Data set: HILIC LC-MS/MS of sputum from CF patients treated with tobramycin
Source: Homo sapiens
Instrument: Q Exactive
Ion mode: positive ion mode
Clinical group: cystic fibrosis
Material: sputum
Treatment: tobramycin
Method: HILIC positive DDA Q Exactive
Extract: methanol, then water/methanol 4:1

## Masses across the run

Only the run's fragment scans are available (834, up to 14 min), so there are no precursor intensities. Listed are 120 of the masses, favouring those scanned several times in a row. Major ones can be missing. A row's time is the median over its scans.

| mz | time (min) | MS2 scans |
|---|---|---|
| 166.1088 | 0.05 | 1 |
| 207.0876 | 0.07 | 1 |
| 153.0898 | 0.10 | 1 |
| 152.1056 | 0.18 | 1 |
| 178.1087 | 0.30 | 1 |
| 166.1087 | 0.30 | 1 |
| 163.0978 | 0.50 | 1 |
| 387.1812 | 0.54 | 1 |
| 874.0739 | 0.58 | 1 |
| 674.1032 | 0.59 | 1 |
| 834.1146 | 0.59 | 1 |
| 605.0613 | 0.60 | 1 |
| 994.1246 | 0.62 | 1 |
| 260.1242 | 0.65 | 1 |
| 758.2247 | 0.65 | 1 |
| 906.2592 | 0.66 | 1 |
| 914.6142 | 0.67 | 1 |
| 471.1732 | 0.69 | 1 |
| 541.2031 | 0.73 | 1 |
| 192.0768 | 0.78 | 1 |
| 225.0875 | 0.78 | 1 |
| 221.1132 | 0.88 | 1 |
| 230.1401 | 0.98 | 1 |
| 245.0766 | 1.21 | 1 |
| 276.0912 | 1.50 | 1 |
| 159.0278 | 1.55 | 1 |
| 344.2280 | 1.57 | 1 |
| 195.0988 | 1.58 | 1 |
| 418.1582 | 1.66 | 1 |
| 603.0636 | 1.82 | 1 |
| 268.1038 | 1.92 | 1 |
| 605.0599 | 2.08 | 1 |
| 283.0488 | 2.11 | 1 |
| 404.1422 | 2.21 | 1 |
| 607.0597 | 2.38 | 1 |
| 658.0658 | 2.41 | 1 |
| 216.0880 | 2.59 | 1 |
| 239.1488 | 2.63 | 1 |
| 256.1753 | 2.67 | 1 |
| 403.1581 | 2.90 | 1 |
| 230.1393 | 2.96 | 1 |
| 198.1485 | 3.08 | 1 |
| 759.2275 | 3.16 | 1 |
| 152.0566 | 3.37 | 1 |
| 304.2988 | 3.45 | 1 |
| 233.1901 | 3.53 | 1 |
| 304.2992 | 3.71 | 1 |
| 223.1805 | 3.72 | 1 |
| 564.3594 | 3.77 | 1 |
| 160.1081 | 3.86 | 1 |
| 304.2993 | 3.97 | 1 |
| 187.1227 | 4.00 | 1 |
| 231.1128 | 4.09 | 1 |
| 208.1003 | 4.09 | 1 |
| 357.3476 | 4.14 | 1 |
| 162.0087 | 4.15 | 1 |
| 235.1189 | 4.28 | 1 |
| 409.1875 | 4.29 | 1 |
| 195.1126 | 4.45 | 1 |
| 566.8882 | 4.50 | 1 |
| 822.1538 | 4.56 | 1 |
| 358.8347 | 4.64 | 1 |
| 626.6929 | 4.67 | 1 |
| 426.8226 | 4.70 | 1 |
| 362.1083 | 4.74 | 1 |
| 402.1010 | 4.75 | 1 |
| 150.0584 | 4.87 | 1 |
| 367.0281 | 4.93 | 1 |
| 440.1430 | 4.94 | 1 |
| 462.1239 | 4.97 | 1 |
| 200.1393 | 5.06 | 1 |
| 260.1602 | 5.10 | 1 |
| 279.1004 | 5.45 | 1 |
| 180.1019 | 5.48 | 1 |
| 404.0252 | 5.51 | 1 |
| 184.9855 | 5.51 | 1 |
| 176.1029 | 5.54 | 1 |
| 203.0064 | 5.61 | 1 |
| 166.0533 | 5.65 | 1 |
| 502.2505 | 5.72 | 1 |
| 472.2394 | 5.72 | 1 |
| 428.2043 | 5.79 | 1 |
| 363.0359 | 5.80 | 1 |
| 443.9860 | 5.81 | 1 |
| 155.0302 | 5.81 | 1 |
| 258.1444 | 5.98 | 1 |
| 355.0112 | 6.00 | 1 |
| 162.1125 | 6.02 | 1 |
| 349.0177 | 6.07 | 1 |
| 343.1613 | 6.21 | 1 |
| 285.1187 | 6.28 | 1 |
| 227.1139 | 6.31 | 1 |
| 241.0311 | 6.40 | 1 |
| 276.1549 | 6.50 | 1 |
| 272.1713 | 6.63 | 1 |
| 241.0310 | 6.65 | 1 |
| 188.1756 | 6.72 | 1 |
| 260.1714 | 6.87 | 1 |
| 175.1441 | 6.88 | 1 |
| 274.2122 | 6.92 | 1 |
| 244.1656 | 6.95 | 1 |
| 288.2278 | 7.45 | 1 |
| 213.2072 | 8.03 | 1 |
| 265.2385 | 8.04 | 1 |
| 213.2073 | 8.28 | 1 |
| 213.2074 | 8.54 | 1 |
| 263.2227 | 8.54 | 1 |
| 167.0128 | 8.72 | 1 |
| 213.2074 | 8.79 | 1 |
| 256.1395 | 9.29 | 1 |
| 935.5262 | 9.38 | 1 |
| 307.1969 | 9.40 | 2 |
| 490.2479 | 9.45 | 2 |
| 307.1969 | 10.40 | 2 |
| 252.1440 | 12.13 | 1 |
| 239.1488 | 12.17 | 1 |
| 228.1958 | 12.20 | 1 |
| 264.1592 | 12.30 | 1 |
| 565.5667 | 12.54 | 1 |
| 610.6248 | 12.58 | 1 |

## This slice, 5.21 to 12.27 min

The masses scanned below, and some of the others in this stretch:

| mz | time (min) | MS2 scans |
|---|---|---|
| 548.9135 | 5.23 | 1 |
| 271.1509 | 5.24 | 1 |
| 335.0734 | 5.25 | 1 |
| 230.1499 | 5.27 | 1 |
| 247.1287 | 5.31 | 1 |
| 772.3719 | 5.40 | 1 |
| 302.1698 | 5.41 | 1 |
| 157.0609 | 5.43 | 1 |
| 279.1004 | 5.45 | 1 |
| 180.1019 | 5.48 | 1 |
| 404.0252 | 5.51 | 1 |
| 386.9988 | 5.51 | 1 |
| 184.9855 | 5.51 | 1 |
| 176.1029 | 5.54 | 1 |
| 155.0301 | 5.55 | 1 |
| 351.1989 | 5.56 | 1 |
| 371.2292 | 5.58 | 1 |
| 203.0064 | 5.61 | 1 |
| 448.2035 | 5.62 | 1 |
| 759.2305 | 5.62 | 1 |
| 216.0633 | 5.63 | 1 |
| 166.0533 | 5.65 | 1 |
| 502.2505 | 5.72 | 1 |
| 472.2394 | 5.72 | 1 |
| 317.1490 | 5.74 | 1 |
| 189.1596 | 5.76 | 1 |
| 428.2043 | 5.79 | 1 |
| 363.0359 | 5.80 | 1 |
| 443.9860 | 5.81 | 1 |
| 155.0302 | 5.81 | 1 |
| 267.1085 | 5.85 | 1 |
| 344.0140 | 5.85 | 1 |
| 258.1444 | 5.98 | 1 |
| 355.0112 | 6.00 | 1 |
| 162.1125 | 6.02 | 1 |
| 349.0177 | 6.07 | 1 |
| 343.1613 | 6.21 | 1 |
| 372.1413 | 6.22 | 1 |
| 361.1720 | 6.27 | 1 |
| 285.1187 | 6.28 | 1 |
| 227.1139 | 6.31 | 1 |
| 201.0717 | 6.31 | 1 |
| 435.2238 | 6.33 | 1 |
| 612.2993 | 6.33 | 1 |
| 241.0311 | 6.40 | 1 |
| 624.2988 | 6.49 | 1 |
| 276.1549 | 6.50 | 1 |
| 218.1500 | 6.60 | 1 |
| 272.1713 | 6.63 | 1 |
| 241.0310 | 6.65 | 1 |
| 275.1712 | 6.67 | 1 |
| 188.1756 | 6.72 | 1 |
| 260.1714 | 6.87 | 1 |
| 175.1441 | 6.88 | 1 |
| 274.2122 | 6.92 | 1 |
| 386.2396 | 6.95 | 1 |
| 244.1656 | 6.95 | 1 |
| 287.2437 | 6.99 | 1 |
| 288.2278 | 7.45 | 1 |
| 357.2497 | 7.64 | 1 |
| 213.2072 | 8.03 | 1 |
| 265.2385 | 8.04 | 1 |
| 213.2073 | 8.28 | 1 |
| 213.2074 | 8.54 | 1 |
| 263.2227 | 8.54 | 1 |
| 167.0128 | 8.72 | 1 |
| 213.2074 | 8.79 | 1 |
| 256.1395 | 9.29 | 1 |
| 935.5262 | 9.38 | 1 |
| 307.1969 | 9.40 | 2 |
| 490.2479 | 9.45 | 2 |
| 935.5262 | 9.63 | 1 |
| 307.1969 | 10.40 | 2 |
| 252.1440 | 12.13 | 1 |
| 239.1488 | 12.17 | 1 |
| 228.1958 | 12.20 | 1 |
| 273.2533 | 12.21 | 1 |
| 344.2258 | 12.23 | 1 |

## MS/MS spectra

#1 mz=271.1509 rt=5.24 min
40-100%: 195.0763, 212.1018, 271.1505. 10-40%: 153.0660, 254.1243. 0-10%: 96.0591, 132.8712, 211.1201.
Ion C10H19N6O3+, likely [M+H]+ of C10H18N6O3; structure open. Likely class: Carboxylic acids and derivatives.
Ranked candidates for C10H18N6O3 [M+H]+:
  N=C(N)NCCCC1NC(=O)C(CC(N)=O)NC1=O (in silico) (13%)
  something else (87%)
Peaks:
  m/z 271.1505 C10H19N6O3+ (precursor)
  m/z 254.1243 C10H16N5O3+ (NH3 lost)
  m/z 212.1018 C7H12N6O2+•
  m/z 153.0660 C7H9N2O2+

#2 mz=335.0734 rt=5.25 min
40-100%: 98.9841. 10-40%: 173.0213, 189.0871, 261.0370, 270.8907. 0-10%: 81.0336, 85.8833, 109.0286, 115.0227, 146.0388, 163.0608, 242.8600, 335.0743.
Ion C9H20O11P+, likely [M+H]+ of C9H19O11P; structure open.
Ranked candidates for C9H19O11P [M+H]+:
  Glycerylphosphoinositol, O=P(O)(OCC(O)CO)OC1C(O)C(O)C(O)C(O)C1O (39%)
  O=P(O)(OCC(O)CO)OC1OC(CO)C(O)C(O)C1O (4%)
  O=P(O)(OC(CO)CO)OC1C(O)C(O)C(O)C(O)C1O (in silico) (3%)
  something else (54%)
Peaks:
  m/z 335.0743 C9H20O11P+ (precursor)
  m/z 261.0370 C6H14O9P+ (C3H6O2 lost)
  m/z 173.0213 C3H10O6P+
  m/z 163.0608 C6H11O5+
  m/z 109.0286 C6H5O2+
  m/z 98.9841 H4O4P+
  m/z 81.0336 C5H5O+

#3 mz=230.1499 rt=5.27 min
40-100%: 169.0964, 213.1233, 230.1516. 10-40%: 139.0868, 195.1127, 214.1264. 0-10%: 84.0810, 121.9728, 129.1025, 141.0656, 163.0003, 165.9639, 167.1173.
Mass differences fit NH3 to 213.1233, H2O + NH3 to 195.1127, C3H9NO2 to 139.0868. Fragments with one fitting formula: 167.1173 C9H15N2O+, 141.0656 C6H9N2O2+, 139.0868 C7H11N2O+, 129.1025 C6H13N2O+, 84.0810 C5H10N+.

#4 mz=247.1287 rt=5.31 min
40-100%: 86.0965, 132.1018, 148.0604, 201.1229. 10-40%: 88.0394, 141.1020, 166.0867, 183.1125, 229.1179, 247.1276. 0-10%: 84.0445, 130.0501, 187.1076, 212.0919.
[M+H]+ of C10H18N2O5. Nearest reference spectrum aspartylleucine, CC(C)CC(NC(=O)C(N)CC(=O)O)C(=O)O; the fit is partial, so an isomer is as likely.
Peaks:
  m/z 247.1276 C10H19N2O5+ (precursor)
  m/z 229.1179 C10H17N2O4+ (H2O lost)
  m/z 212.0919 C10H14NO4+ (H2O + NH3 lost)
  m/z 201.1229 C9H17N2O3+ (CH2O2 lost)
  m/z 187.1076 C8H15N2O3+ (C2H4O2 lost)
  m/z 183.1125 C9H15N2O2+ (CH2O2 + H2O lost)
  m/z 166.0867 C9H12NO2+
  m/z 141.1020 C7H13N2O+
  m/z 132.1018 C6H14NO2+
  m/z 88.0394 C3H6NO2+
  m/z 86.0965 C5H12N+
  m/z 84.0445 C4H6NO+

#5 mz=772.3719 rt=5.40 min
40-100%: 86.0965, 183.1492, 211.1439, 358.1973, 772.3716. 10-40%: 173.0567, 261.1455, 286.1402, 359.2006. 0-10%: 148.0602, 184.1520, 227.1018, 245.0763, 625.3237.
Ion C33H54N7O14+, likely [M+H]+ of C33H53N7O14; structure open.
Peaks:
  m/z 772.3716 C33H54N7O14+ (precursor)
  m/z 358.1973 C16H28N3O6+
  m/z 261.1455 C12H17N6O+
  m/z 245.0763 C9H13N2O6+
  m/z 227.1018 C10H15N2O4+
  m/z 211.1439 C11H19N2O2+
  m/z 183.1492 C10H19N2O+
  m/z 173.0567 C7H5N6+
  m/z 148.0602 C5H10NO4+
  m/z 86.0965 C5H12N+

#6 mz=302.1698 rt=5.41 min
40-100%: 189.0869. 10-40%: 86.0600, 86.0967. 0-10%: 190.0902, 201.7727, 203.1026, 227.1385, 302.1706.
Ion C13H24N3O5+, likely [M+H]+ of C13H23N3O5; structure open. Likely class: Carboxylic acids and derivatives.
Ranked candidates for C13H23N3O5 [M+H]+:
  CC(C)CC(N)C(=O)N1CC(O)CC1C(=O)NCC(=O)O (in silico) (9%)
  CCC(C)C(N)C(=O)N1CC(O)CC1C(=O)NCC(=O)O (in silico) (6%)
  something else (85%)
Peaks:
  m/z 302.1706 C13H24N3O5+ (precursor)
  m/z 227.1385 C11H19N2O3+ (C2H5NO2 lost)
  m/z 189.0869 C7H13N2O4+
  m/z 86.0967 C5H12N+
  m/z 86.0600 C4H8NO+

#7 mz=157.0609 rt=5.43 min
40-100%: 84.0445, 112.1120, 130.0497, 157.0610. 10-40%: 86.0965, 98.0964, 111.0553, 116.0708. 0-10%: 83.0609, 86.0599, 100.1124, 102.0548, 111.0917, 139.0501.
The ion is C6H9N2O3+.
Peaks:
  m/z 157.0610 C6H9N2O3+ (precursor)
  m/z 139.0501 C6H7N2O2+ (H2O lost)
  m/z 130.0497 C5H8NO3+ (HCN lost)
  m/z 111.0553 C5H7N2O+ (CH2O2 lost)
  m/z 102.0548 C4H8NO2+ (C2HNO lost)
  m/z 86.0599 C4H8NO+ (C2HNO2 lost)
  m/z 84.0445 C4H6NO+ (C2H3NO2 lost)
  m/z 83.0609 C4H7N2+ (C2H2O3 lost)

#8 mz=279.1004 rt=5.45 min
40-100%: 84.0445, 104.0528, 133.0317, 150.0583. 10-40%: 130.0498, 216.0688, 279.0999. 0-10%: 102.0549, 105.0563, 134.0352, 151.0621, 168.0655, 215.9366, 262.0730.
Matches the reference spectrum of gamma-Glutamylmethionine. Formula C10H18N2O5S, ion [M+H]+, structure CSCCC(N=C(O)CCC(N)C(=O)O)C(=O)O. Isomers are not excluded.
Peaks:
  m/z 279.0999 C10H19N2O5S+ (precursor)
  m/z 216.0688 C9H14NO3S+ (CH5NO2 lost)
  m/z 168.0655 C8H10NO3+
  m/z 150.0583 C5H12NO2S+
  m/z 133.0317 C5H9O2S+ (piece *C(CCSC)C(=O)O)
  m/z 130.0498 C5H8NO3+
  m/z 104.0528 C4H10NS+
  m/z 102.0549 C4H8NO2+ (piece *CCC(N)C(=O)O)
  m/z 84.0445 C4H6NO+

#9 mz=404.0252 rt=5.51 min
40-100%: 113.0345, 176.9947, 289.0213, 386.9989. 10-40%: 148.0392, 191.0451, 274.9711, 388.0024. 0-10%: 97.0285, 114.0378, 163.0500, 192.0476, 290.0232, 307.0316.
Ion C9H16N3O11P2+, likely [M+NH4]+ of C9H12N2O11P2; structure open.
Ranked candidates for C9H12N2O11P2 [M+NH4]+:
  O=c1ccn(C2OC(COP(=O)(O)O)C3OP(=O)(O)OC32)c(=O)[nH]1 (33%)
  O=c1ccn(C2OC(COP(=O)(O)OP(=O)(O)O)=CC2O)c(=O)[nH]1 (6%)
  something else (61%)
Peaks:
  m/z 386.9989 C9H13N2O11P2+ (NH3 lost)
  m/z 307.0316 C9H12N2O8P+ (H4NO3P lost)
  m/z 274.9711 C5H9O9P2+
  m/z 191.0451 C9H7N2O3+
  m/z 176.9947 C5H6O5P+
  m/z 163.0500 C8H7N2O2+
  m/z 148.0392 C8H6NO2+
  m/z 113.0345 C4H5N2O2+
  m/z 97.0285 C5H5O2+

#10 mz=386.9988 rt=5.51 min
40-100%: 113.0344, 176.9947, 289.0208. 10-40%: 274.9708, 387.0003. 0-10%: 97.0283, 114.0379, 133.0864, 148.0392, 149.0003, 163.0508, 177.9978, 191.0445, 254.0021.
Elutes with scan 9, and the two masses fit one molecule, C9H12N2O11P2, as [M+NH4]+ there and [M+H]+ here. The ion is then C9H13N2O11P2+.
Peaks:
  m/z 387.0003 C9H13N2O11P2+ (precursor)
  m/z 191.0445 C9H7N2O3+
  m/z 176.9947 C5H6O5P+
  m/z 163.0508 C8H7N2O2+
  m/z 149.0003 C4H6O4P+
  m/z 148.0392 C8H6NO2+
  m/z 113.0344 C4H5N2O2+
  m/z 97.0283 C5H5O2+

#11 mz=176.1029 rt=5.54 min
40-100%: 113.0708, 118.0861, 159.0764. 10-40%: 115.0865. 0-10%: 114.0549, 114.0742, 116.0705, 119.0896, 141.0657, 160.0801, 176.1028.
Tentative: Citrulline (C6H13N3O3, [M+H]+), C(CCC(N)C(=O)O)NC(N)=O, or a close isomer.
Peaks:
  m/z 176.1028 C6H14N3O3+ (precursor)
  m/z 159.0764 C6H11N2O3+ (NH3 lost)
  m/z 141.0657 C6H9N2O2+ (H2O + NH3 lost)
  m/z 118.0861 C5H12NO2+ (CH2N2O lost)
  m/z 116.0705 C5H10NO2+ (CH4N2O lost)
  m/z 115.0865 C5H11N2O+ (CH3NO2 lost)
  m/z 114.0549 C5H8NO2+ (CH6N2O lost)
  m/z 113.0708 C5H9N2O+ (CH5NO2 lost)

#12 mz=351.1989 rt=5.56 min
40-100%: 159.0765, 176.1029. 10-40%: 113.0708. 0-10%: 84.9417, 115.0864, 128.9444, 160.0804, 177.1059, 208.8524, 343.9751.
Comes out with scan 11, and the two masses fit one molecule, C6H13N3O3, as [M+H]+ there and [2M+H]+ here. That would make the ion C12H27N6O6+.
Peaks:
  m/z 176.1029 C6H14N3O3+
  m/z 159.0765 C6H11N2O3+
  m/z 115.0864 C5H11N2O+
  m/z 113.0708 C5H9N2O+

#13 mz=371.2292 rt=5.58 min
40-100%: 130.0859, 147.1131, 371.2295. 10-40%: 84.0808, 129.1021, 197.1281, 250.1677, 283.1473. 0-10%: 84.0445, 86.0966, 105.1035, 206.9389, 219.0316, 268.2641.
The ion is C17H31N4O5+.
Ranked candidates:
  Pyroglutamylisoleucyllysine, CCC(C)C(NC(=O)C1CCC(=O)N1)C(=O)NC(CCCCN)C(=O)O as [M+H]+ (21%)
  PyroGlu-Leu-Lys, CC(C)CC(NC(=O)C1CCC(=O)N1)C(=O)NC(CCCCN)C(=O)O as [M+H]+ (7%)
  glutamylisoleucyllysine, CCC(C)C(NC(=O)C(N)CCC(=O)O)C(=O)NC(CCCCN)C(=O)O as [M+H-H2O]+ (4%)
  glutamylleucyllysine, CC(C)CC(NC(=O)C(N)CCC(=O)O)C(=O)NC(CCCCN)C(=O)O as [M+H-H2O]+ (4%)
  something else (64%)
Peaks:
  m/z 371.2295 C17H31N4O5+ (precursor)
  m/z 250.1677 C14H22N2O2+•
  m/z 197.1281 C10H17N2O2+
  m/z 147.1131 C6H15N2O2+
  m/z 130.0859 C6H12NO2+
  m/z 129.1021 C6H13N2O+
  m/z 86.0966 C5H12N+
  m/z 84.0808 C5H10N+
  m/z 84.0445 C4H6NO+

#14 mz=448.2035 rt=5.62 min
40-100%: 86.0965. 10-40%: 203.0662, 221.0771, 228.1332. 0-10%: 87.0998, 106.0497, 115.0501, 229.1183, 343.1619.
Ion C17H30N5O9+, likely [M+H]+ of C17H29N5O9; structure open.
Ranked candidates for C17H29N5O9 [M+H]+:
  CC(C)CC(N)C(=O)NC(CC(N)=O)C(=O)NC(CC(=O)O)C(=O)NC(CO)C(=O)O (in silico) (5%)
  CC(C)CC(NC(=O)CNC(=O)CN)C(=O)NC(CC(=O)O)C(=O)NC(CO)C(=O)O (in silico) (5%)
  something else (90%)
Peaks:
  m/z 343.1619 C14H23N4O6+
  m/z 229.1183 C10H17N2O4+
  m/z 228.1332 C10H18N3O3+
  m/z 221.0771 C7H13N2O6+
  m/z 203.0662 C7H11N2O5+
  m/z 106.0497 C3H8NO3+
  m/z 86.0965 C5H12N+

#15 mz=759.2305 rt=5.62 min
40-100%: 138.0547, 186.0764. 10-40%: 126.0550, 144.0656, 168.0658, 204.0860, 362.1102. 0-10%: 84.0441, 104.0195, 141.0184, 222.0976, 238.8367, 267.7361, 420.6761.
The ion is C28H43N2O22+. Likely class: Organooxygen compounds.
Ranked candidates:
  CC(=O)NC1C(O)OC(CO)C(O)C1OC1OC(C(=O)O)C(OC2OC(CO)C(O)C(OC3OC(C(=O)O)=CC(O)C3O)C2NC(C)=O)C(O)C1O as [M+H]+ (18%)
  beta-GlcpA-(1->3)-GlcpNAc-(1->4)-GlcpA-(1->3)-GlcpNAc, CC(=O)NC1C(O)OC(CO)C(O)C1OC1OC(C(=O)O)C(OC2OC(CO)C(O)C(OC3OC(C(=O)O)C(O)C(O)C3O)C2NC(C)=O)C(O)C1O as [M+H-H2O]+ (6%)
  CC(=O)NC1C(O)OC(CO)C(OC2OC(C(=O)O)C(OC3OC(CO)C(OC4OC(C(=O)O)=CC(O)C4O)C(O)C3NC(C)=O)C(O)C2O)C1O as [M+H]+ (5%)
  something else (71%)
Peaks:
  m/z 362.1102 C17H18N2O7+•
  m/z 222.0976 C8H16NO6+
  m/z 204.0860 C8H14NO5+
  m/z 186.0764 C8H12NO4+
  m/z 168.0658 C8H10NO3+
  m/z 144.0656 C6H10NO3+
  m/z 141.0184 C6H5O4+
  m/z 138.0547 C7H8NO2+
  m/z 126.0550 C6H8NO2+
  m/z 84.0441 C4H6NO+

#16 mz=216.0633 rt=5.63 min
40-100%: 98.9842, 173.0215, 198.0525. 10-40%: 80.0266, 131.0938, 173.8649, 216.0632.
[M+H]+ of C5H14NO6P, probably glycerol-3-phosphoethanolamine, NCCOP(=O)(O)OCC(O)CO.
Ranked candidates for C5H14NO6P [M+H]+:
  glycerol-3-phosphoethanolamine, NCCOP(=O)(O)OCC(O)CO (89%)
  something else (11%)
Peaks:
  m/z 216.0632 C5H15NO6P+ (precursor)
  m/z 198.0525 C5H13NO5P+ (H2O lost)
  m/z 173.0215 C3H10O6P+ (C2H5N lost)
  m/z 98.9842 H4O4P+

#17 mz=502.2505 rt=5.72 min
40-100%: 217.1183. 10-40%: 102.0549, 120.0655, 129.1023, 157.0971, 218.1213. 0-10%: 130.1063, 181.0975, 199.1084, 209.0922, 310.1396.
The ion is C21H36N5O9+.
Peaks:
  m/z 217.1183 C9H17N2O4+
  m/z 209.0922 C10H13N2O3+
  m/z 199.1084 C9H15N2O3+
  m/z 181.0975 C9H13N2O2+
  m/z 157.0971 C7H13N2O2+
  m/z 129.1023 C6H13N2O+
  m/z 120.0655 C4H10NO3+
  m/z 102.0549 C4H8NO2+

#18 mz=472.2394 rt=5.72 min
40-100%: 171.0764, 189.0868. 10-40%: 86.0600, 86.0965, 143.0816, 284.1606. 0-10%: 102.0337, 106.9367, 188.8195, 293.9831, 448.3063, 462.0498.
Fragments with one fitting formula: 171.0764 C7H11N2O3+, 143.0816 C6H11N2O2+, 102.0337 C7H4N+, 86.0965 C5H12N+, 86.0600 C4H8NO+.

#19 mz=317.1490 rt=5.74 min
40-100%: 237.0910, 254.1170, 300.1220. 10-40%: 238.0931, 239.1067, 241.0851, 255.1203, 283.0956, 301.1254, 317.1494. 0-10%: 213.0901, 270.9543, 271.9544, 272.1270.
The ion is C17H21N2O4+.
Peaks:
  m/z 317.1494 C17H21N2O4+ (precursor)
  m/z 300.1220 C17H18NO4+ (NH3 lost)
  m/z 272.1270 C16H18NO3+ (CH3NO lost)
  m/z 254.1170 C16H16NO2+ (CH5NO2 lost)
  m/z 241.0851 C15H13O3+ (C2H8N2O lost)
  m/z 239.1067 C16H15O2+ (CH6N2O2 lost)
  m/z 237.0910 C16H13O2+
  m/z 213.0901 C14H13O2+

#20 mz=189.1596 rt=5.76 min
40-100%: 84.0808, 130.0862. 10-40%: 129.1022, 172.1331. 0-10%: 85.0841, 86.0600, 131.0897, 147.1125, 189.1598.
The ion is C9H21N2O2+.
Peaks:
  m/z 189.1598 C9H21N2O2+ (precursor)
  m/z 172.1331 C9H18NO2+ (NH3 lost)
  m/z 147.1125 C6H15N2O2+ (C3H6 lost)
  m/z 130.0862 C6H12NO2+ (C3H9N lost)
  m/z 129.1022 C6H13N2O+ (C3H8O lost)
  m/z 86.0600 C4H8NO+
  m/z 84.0808 C5H10N+

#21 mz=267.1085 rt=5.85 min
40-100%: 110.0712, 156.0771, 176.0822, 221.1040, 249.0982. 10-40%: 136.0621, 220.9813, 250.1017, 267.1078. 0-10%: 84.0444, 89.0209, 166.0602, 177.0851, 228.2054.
Tentatively O=C1CCC(C(=O)NC(Cc2cnc[nH]2)C(=O)O)N1 or a related isomer (C11H14N4O4, [M+H]+). Likely class: Carboxylic acids and derivatives.
Peaks:
  m/z 267.1078 C11H15N4O4+ (precursor)
  m/z 249.0982 C11H13N4O3+ (H2O lost)
  m/z 221.1040 C10H13N4O2+ (CH2O2 lost)
  m/z 176.0822 C9H10N3O+ (C2H5NO3 lost)
  m/z 166.0602 C7H8N3O2+
  m/z 156.0771 C6H10N3O2+
  m/z 110.0712 C5H8N3+
  m/z 84.0444 C4H6NO+

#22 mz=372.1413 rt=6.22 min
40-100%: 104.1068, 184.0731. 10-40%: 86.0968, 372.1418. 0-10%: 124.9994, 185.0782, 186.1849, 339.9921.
Ion C13H27NO9P+, likely [M+H]+ of C13H26NO9P; structure open.
Peaks:
  m/z 372.1418 C13H27NO9P+ (precursor)
  m/z 186.1849 C11H24NO+
  m/z 184.0731 C5H15NO4P+
  m/z 124.9994 C2H6O4P+
  m/z 104.1068 C5H14NO+
  m/z 86.0968 C5H12N+

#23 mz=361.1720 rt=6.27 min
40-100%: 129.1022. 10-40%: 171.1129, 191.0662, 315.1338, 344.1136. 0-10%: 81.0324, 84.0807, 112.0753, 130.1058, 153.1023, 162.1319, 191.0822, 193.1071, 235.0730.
Best ion formula, uncertain: C14H25N4O7+. Another ion of the same compound would help confirm this.
Peaks:
  m/z 191.0822 C10H11N2O2+
  m/z 191.0662 C6H11N2O5+
  m/z 171.1129 C8H15N2O2+
  m/z 153.1023 C8H13N2O+
  m/z 129.1022 C6H13N2O+
  m/z 112.0753 C6H10NO+
  m/z 84.0807 C5H10N+

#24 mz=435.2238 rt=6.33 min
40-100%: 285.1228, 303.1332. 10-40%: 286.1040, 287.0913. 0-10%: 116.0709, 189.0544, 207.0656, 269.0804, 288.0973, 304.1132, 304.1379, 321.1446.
Fragments with one fitting formula: 116.0709 C5H10NO2+. Ranked ion formulas (unconfirmed): C21H31N4O6+ 0.36.

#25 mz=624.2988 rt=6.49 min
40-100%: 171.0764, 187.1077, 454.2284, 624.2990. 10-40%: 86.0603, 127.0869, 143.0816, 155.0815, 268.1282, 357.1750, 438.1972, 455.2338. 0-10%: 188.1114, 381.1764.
Best ion formula, uncertain: C27H42N7O10+. The call may need more than this one scan.
Peaks:
  m/z 624.2990 C27H42N7O10+ (precursor)
  m/z 454.2284 C20H32N5O7+
  m/z 438.1972 C19H28N5O7+
  m/z 357.1750 C14H29O10+
  m/z 268.1282 C12H18N3O4+
  m/z 187.1077 C8H15N2O3+
  m/z 171.0764 C7H11N2O3+
  m/z 155.0815 C7H11N2O2+
  m/z 143.0816 C6H11N2O2+
  m/z 127.0869 C6H11N2O+
  m/z 86.0603 C4H8NO+

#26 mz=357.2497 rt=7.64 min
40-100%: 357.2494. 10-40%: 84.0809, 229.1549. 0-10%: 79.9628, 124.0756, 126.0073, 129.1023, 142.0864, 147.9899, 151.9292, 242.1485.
Ranked ion formulas (unconfirmed): C17H33N4O4+ 0.64. If right, neutral C17H32N4O4, [M+H]+. Assuming C17H33N4O4+: assigned product ions: 229.1549 C11H21N2O3+, 142.0864 C7H12NO2+, 129.1023 C6H13N2O+, 124.0756 C7H10NO+, 84.0809 C5H10N+.

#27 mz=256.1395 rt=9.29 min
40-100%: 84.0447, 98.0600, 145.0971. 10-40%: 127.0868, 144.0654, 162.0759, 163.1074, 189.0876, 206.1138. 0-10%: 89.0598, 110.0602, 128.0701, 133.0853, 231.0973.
Fragments with one fitting formula: 163.1074 C6H15N2O3+, 145.0971 C6H13N2O2+, 127.0868 C6H11N2O+, 89.0598 C4H9O2+.

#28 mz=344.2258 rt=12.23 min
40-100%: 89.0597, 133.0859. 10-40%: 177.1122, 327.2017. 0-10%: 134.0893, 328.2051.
Fragments with one fitting formula: 133.0859 C6H13O3+, 89.0597 C4H9O2+.

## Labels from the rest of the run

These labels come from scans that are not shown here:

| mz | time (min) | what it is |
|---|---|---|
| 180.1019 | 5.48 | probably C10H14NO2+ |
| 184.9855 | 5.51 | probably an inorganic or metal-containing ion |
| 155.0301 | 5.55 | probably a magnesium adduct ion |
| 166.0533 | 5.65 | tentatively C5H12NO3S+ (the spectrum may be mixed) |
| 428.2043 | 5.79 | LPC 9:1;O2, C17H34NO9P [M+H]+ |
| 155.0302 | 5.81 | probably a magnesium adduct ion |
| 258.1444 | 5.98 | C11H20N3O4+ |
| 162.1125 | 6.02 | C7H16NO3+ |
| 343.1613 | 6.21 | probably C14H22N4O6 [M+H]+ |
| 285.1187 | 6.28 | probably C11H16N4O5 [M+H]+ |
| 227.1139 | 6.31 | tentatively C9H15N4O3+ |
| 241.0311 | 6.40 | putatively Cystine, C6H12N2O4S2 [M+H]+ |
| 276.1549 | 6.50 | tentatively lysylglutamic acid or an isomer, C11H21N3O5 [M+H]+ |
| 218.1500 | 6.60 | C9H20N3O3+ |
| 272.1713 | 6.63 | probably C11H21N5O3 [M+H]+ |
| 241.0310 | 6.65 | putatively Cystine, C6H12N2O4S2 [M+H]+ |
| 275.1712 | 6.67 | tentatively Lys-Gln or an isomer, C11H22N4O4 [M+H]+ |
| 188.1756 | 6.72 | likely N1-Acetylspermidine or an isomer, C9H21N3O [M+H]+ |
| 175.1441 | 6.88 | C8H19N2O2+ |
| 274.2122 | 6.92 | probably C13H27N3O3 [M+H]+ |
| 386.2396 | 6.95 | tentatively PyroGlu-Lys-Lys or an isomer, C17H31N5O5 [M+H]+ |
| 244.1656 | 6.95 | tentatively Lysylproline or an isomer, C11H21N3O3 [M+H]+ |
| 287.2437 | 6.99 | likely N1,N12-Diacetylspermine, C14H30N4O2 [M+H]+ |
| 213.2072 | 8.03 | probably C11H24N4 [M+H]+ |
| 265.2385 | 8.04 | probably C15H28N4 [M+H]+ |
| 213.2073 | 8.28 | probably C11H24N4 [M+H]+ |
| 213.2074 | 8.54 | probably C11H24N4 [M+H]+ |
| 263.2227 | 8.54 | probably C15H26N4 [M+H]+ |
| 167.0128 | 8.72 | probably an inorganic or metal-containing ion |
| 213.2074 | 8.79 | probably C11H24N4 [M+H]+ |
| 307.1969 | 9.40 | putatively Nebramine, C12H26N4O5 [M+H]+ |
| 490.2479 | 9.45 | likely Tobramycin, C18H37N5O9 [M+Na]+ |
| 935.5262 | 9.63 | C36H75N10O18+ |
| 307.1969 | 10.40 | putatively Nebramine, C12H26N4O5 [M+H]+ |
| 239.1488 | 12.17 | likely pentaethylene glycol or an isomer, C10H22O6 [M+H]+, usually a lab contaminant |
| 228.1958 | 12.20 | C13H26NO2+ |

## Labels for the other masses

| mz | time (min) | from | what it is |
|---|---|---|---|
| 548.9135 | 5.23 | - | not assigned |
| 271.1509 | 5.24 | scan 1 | probably C10H18N6O3 [M+H]+ |
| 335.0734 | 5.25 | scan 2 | probably C9H19O11P [M+H]+ |
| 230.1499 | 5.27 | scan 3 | not assigned |
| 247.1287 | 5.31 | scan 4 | tentatively aspartylleucine or an isomer, C10H18N2O5 [M+H]+ |
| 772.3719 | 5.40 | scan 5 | probably C33H53N7O14 [M+H]+ |
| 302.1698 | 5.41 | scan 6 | probably C13H23N3O5 [M+H]+ |
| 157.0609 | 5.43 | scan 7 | C6H9N2O3+ |
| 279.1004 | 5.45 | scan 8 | putatively gamma-Glutamylmethionine, C10H18N2O5S [M+H]+ |
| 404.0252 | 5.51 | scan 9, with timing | probably [M+NH4]+ of the molecule that gives 386.9988 (C9H12N2O11P2) |
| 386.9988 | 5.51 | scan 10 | probably C9H12N2O11P2 [M+H]+ |
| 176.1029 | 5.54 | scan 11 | tentatively Citrulline or an isomer, C6H13N3O3 [M+H]+ |
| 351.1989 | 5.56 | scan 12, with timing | probably [2M+H]+ of the molecule that gives 176.1029 (tentatively Citrulline or an isomer) |
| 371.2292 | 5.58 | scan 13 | C17H31N4O5+ |
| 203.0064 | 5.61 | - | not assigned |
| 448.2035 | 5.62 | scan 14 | probably C17H29N5O9 [M+H]+ |
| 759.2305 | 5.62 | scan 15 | C28H43N2O22+ |
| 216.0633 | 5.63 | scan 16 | likely glycerol-3-phosphoethanolamine, C5H14NO6P [M+H]+ |
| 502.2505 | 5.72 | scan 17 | C21H36N5O9+ |
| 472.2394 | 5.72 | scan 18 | not assigned |
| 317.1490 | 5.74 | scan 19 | C17H21N2O4+ |
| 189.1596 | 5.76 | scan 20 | C9H21N2O2+ |
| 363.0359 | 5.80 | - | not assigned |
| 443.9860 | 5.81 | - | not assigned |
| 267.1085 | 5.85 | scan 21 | tentatively O=C1CCC(C(=O)NC(Cc2cnc[nH]2)C(=O)O)N1 or an isomer, C11H14N4O4 [M+H]+ |
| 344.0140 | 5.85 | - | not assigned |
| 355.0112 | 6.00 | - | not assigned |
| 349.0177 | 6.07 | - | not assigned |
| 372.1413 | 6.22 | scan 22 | probably C13H26NO9P [M+H]+ |
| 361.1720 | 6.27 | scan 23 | tentatively C14H25N4O7+ |
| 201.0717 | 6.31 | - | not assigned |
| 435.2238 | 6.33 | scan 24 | not assigned |
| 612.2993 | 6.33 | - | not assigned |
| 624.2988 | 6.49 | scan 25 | tentatively C27H42N7O10+ |
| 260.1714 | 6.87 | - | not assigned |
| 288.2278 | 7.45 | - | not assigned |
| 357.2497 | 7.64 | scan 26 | not assigned |
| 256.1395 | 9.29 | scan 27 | not assigned |
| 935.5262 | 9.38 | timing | probably [2M+H]+ of the molecule that gives 490.2479 (likely Tobramycin) |
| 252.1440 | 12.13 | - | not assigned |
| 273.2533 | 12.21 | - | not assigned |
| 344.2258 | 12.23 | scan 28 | not assigned |

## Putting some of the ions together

- At 5.51 min, 2 masses probably come from one molecule, C9H12N2O11P2: 386.9988 [M+H]+ and 404.0252 [M+NH4]+.
- At 5.54 min, 2 masses probably come from one molecule, tentatively Citrulline or an isomer (C6H13N3O3): 176.1029 [M+H]+ and 351.1989 [2M+H]+.
- At 9.45 min, 2 masses probably come from one molecule, likely Tobramycin (C18H37N5O9): 490.2479 [M+Na]+ and 935.5262 [2M+H]+.